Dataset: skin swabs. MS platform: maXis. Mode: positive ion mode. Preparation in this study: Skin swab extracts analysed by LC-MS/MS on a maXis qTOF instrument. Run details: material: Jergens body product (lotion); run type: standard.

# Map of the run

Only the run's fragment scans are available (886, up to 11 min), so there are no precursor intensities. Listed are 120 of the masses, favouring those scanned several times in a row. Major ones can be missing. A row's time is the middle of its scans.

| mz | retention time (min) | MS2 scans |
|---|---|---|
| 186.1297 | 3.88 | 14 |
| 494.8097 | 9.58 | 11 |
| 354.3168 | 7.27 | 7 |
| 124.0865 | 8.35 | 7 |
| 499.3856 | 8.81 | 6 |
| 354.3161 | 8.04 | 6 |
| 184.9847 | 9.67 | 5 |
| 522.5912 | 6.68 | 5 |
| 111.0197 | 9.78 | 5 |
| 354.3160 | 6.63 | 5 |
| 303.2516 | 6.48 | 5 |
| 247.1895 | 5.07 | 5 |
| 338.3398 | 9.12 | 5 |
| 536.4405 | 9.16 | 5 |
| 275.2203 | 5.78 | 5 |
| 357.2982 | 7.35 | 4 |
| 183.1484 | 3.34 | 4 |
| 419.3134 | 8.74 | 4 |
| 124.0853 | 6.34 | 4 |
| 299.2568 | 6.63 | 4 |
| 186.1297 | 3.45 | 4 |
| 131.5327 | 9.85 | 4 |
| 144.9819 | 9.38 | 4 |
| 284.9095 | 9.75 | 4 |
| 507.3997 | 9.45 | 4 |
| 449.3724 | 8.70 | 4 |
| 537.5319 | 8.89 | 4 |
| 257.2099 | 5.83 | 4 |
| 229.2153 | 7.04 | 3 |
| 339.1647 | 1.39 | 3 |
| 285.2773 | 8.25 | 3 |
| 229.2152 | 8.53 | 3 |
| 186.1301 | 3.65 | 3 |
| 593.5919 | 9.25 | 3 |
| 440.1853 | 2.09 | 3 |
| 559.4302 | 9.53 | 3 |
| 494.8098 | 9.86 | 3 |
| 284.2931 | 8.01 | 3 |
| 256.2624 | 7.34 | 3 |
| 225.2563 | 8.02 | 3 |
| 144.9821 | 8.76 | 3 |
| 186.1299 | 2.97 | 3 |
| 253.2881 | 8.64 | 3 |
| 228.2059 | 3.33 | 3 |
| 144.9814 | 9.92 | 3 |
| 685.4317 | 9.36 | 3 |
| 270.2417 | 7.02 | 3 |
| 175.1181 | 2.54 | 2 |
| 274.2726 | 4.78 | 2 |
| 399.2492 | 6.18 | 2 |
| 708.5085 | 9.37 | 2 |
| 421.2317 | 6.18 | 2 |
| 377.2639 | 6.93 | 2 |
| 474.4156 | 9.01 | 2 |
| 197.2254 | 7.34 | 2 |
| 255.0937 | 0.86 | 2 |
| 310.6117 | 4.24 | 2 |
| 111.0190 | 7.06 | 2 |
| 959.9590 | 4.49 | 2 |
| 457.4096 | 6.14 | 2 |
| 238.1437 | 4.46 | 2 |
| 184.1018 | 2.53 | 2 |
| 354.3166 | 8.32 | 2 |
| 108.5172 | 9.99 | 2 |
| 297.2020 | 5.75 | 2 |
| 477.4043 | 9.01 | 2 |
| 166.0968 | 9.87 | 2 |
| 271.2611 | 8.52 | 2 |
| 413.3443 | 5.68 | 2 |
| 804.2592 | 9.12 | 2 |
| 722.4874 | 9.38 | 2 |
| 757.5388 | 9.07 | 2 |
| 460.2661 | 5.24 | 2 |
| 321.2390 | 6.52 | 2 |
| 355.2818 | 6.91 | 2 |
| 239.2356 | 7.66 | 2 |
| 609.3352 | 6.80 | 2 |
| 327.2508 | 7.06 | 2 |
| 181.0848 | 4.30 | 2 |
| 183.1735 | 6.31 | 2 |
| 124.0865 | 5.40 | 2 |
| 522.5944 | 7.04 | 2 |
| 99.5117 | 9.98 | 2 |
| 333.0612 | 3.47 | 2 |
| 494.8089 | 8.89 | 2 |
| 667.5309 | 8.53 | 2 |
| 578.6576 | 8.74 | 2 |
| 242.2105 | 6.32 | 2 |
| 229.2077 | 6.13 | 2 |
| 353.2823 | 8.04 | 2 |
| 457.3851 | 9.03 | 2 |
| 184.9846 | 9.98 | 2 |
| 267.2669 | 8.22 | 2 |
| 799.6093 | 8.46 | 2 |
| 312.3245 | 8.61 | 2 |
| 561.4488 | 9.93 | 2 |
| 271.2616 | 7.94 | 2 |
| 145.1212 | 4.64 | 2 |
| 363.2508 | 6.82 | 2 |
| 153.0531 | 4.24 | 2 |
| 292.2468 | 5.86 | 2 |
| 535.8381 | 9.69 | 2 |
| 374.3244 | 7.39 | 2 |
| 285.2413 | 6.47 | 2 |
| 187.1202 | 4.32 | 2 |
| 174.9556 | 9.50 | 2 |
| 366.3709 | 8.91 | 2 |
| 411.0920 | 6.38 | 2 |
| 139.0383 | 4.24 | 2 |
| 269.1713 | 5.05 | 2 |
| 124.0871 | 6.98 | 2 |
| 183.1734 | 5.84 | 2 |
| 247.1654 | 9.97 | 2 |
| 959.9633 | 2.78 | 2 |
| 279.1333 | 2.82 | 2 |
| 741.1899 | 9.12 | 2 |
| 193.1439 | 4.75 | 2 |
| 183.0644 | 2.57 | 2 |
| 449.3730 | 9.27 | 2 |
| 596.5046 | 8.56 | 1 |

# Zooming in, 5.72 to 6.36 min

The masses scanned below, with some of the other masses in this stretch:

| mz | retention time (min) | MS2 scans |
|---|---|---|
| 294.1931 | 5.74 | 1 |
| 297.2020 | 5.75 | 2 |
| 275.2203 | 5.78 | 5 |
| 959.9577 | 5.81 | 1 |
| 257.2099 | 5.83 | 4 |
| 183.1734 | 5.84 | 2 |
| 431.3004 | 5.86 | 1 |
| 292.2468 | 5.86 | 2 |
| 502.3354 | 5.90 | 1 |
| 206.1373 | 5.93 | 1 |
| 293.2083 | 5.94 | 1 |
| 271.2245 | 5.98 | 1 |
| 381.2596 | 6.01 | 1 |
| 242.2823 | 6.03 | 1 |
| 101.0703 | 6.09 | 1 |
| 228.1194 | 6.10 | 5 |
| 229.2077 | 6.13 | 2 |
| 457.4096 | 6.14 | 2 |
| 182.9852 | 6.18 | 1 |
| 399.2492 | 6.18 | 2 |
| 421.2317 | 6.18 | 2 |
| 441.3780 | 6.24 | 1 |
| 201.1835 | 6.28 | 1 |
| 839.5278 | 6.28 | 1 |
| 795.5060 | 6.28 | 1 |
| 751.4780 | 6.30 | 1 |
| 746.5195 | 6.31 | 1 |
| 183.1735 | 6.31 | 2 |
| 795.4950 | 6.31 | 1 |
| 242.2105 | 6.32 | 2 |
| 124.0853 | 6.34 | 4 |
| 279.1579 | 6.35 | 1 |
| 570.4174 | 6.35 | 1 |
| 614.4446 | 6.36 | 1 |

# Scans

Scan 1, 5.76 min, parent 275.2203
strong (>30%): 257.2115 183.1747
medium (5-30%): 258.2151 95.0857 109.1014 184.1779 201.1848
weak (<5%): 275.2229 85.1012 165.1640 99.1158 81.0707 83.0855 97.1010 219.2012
Composition C15H31O4+; not identified further. (p = 1.00). Likely class: Glycerolipids.
Annotated peaks:
m/z 85.1012 C6H13+
m/z 95.0857 C7H11+
m/z 109.1014 C8H13+
m/z 183.1747 C12H23O+ (C3H8O3 lost)
m/z 201.1848 C12H25O2+ (C3H6O2 lost)
m/z 257.2115 C15H29O3+ (H2O lost)
m/z 275.2229 precursor

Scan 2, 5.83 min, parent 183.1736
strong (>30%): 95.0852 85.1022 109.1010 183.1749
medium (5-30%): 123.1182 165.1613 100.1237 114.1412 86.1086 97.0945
Composition C12H23O+; not identified further. (p = 1.00).
Annotated peaks:
m/z 85.1022 C6H13+ (C6H10O lost)
m/z 95.0852 C7H11+ (C5H12O lost)
m/z 109.1010 C8H13+ (C4H10O lost)
m/z 123.1182 C9H15+ (C3H8O lost)
m/z 183.1749 precursor

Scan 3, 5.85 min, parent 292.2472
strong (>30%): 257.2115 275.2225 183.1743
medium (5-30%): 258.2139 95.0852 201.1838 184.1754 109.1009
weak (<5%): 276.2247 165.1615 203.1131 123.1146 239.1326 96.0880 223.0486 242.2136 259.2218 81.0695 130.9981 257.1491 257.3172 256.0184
Likely the lipid MG 12:0 (C15H30O4, [M+NH4]+). (p = 0.79).
Annotated peaks:
m/z 95.0852 C7H11+
m/z 109.1009 C8H13+
m/z 183.1743 C12H23O+
m/z 201.1838 C12H25O2+ (C3H9NO2 lost)
m/z 257.2115 C15H29O3+ (H2O + NH3 lost)
m/z 275.2225 C15H31O4+ (NH3 lost)

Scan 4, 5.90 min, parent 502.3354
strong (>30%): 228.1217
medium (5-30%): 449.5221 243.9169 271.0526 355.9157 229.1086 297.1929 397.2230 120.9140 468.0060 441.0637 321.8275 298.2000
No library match. Formula candidates: C26H48NO8+, score 0.17.

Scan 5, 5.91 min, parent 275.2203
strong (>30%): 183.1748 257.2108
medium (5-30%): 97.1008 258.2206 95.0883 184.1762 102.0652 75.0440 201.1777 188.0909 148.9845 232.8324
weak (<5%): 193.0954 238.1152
Comes out with scan 3, and together they fit one molecule, C15H30O4, as [M+NH4]+ there and [M+H]+ here. Likely the lipid MG 12:0 (C15H30O4, [M+H]+). (p = 0.88).
Annotated peaks:
m/z 75.0440 C3H7O2+
m/z 97.1008 C7H13+
m/z 183.1748 C12H23O+ (C3H8O3 lost)
m/z 257.2108 C15H29O3+ (H2O lost)

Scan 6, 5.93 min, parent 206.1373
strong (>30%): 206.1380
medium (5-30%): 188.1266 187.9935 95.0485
[M+H]+ of C9H19NO4; a weak lead is Dexpanthenol, CC(C)(CO)C(O)C(=O)NCCCO or something close to it. (p = 0.52).
Annotated peaks:
m/z 95.0485 C6H7O+
m/z 188.1266 C9H18NO3+ (H2O lost)
m/z 206.1380 precursor
Chance of each structure for C9H19NO4 [M+H]+:
0.41 Dexpanthenol, CC(C)(CO)C(O)C(=O)NCCCO
0.59 other

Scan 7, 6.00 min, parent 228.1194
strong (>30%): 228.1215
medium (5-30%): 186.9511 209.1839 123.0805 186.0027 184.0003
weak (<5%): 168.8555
Tentative composition C9H19NNaO4+. Another ion of the same compound would help confirm this.

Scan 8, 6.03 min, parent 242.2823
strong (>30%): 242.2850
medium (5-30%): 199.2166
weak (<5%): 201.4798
Tentative composition C16H36N+. This scan alone may not settle the call.

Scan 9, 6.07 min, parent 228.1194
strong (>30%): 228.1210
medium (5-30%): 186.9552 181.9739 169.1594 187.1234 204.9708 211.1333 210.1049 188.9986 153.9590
Composition C9H19NNaO4+; not identified further. Another ion of the same compound would help confirm this.

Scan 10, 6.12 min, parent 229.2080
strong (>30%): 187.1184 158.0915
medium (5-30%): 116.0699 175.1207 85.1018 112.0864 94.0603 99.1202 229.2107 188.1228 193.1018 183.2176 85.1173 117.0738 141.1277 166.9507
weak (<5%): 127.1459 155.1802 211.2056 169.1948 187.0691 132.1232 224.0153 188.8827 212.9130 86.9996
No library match. No confident formula.

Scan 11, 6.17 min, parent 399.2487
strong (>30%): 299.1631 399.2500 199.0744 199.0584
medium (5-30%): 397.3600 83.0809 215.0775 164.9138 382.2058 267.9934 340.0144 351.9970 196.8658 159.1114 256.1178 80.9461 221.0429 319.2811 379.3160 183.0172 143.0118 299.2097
Likely formula C18H39O7P ([M+H]+, ion C18H40O7P+).

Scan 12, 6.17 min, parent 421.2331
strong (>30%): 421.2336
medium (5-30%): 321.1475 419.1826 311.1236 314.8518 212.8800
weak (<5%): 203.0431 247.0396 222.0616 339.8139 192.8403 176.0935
Elutes with scan 11, and together they fit one molecule, C18H39O7P, as [M+H]+ there and [M+Na]+ here. So this ion is probably C18H39NaO7P+.

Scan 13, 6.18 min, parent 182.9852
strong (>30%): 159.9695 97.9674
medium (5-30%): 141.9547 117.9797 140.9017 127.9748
Probably not a sample metabolite as such: iron adduct ion, FeC5H7N2O2+. (p = 0.70)

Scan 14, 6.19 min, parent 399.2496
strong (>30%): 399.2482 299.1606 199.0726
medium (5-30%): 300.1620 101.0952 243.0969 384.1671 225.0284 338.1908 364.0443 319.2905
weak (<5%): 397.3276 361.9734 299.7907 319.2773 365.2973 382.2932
Likely Tri(butoxyethyl)phosphate, CCCCOCCOP(=O)(OCCOCCCC)OCCOCCCC (C18H39O7P, [M+H]+). (p = 0.85). Likely class: Organic phosphoric acids and derivatives. This scan alone may not settle the call.
Annotated peaks:
m/z 101.0952 C6H13O+ from *CCOCCCC
m/z 199.0726 C6H16O5P+
m/z 243.0969 C8H20O6P+
m/z 299.1606 C12H28O6P+ from *OP(=O)(OCCOCCCC)OCCOCCCC
m/z 399.2482 precursor
Chance of each structure for C18H39O7P [M+H]+:
0.85 Tri(butoxyethyl)phosphate, CCCCOCCOP(=O)(OCCOCCCC)OCCOCCCC
0.03 tris[2-(2-methylpropoxy)ethyl] phosphate, CC(C)COCCOP(=O)(OCCOCC(C)C)OCCOCC(C)C
0.12 other

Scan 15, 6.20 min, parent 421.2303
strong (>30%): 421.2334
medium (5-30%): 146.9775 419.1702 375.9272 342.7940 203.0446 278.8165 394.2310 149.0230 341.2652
Appears at about the same time as scan 14, and the two masses fit one molecule, C18H39O7P, as [M+H]+ there and [M+Na]+ here. That would make the ion C18H39NaO7P+.

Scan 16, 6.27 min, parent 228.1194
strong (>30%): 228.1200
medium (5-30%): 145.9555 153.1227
Tentative composition C9H19NNaO4+. Another ion of the same compound would help confirm this.

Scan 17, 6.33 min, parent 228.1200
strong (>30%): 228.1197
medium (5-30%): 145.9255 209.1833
Composition C9H19NNaO4+; not identified further. Another ion of the same compound would help confirm this.

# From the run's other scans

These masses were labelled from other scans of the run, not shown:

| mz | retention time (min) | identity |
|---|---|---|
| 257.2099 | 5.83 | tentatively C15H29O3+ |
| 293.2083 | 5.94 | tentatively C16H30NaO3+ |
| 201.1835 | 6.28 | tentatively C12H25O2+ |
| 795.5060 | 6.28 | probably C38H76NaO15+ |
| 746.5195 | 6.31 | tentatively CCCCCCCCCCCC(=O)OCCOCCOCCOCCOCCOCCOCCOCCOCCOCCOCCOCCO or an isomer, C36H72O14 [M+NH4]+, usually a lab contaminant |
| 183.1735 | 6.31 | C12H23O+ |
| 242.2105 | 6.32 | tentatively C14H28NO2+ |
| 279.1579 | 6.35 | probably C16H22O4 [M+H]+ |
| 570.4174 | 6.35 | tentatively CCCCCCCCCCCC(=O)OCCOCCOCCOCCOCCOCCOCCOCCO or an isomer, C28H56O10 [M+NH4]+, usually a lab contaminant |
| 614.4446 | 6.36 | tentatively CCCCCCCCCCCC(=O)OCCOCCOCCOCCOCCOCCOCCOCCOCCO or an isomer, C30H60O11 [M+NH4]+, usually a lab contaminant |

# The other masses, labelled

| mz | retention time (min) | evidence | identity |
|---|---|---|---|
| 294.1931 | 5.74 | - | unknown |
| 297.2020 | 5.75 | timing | probably [M+Na]+ of the molecule that gives 275.2203 (likely MG 12:0) |
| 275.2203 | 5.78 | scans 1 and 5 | likely MG 12:0, C15H30O4 [M+H]+ |
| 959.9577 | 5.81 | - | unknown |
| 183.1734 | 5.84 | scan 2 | C12H23O+ |
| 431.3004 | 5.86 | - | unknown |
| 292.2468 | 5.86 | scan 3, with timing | probably [M+NH4]+ of the molecule that gives 275.2203 (likely MG 12:0) |
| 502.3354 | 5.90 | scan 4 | unknown |
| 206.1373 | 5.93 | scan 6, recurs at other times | tentatively Dexpanthenol or an isomer, C9H19NO4 [M+H]+ (perhaps background, or a peak's tail) |
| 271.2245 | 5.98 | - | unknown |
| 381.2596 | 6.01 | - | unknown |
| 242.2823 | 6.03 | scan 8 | tentatively C16H36N+ |
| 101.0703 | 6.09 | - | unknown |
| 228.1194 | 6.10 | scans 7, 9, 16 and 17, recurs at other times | tentatively C9H19NNaO4+ (perhaps background, or a peak's tail) |
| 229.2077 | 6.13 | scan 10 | unknown |
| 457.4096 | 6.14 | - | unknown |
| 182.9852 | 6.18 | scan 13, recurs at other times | probably an iron adduct ion (perhaps background, or a peak's tail) |
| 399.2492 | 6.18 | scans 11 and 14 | likely Tri(butoxyethyl)phosphate, C18H39O7P [M+H]+, usually a lab contaminant |
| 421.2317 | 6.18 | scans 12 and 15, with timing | probably [M+Na]+ of the molecule that gives 399.2492 (likely Tri(butoxyethyl)phosphate), usually a lab contaminant |
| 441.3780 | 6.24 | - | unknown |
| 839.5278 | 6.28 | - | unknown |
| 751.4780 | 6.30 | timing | probably [M+Na]+ of the molecule that gives 746.5195 (C36H72O14), usually a lab contaminant |
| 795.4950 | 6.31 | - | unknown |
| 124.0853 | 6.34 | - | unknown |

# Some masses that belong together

- At 5.78 min, 3 masses probably come from one molecule, likely MG 12:0 (C15H30O4): 275.2203 [M+H]+, 297.2020 [M+Na]+ and 292.2468 [M+NH4]+.
- At 6.18 min, 2 masses probably come from one molecule, likely Tri(butoxyethyl)phosphate (C18H39O7P), usually a lab contaminant: 399.2492 [M+H]+ and 421.2317 [M+Na]+.
- At 6.31 min, 2 masses probably come from one molecule, tentatively CCCCCCCCCCCC(=O)OCCOCCOCCOCCOCCOCCOCCOCCOCCOCCOCCOCCO or an isomer (C36H72O14), usually a lab contaminant: 746.5195 [M+NH4]+ and 751.4780 [M+Na]+.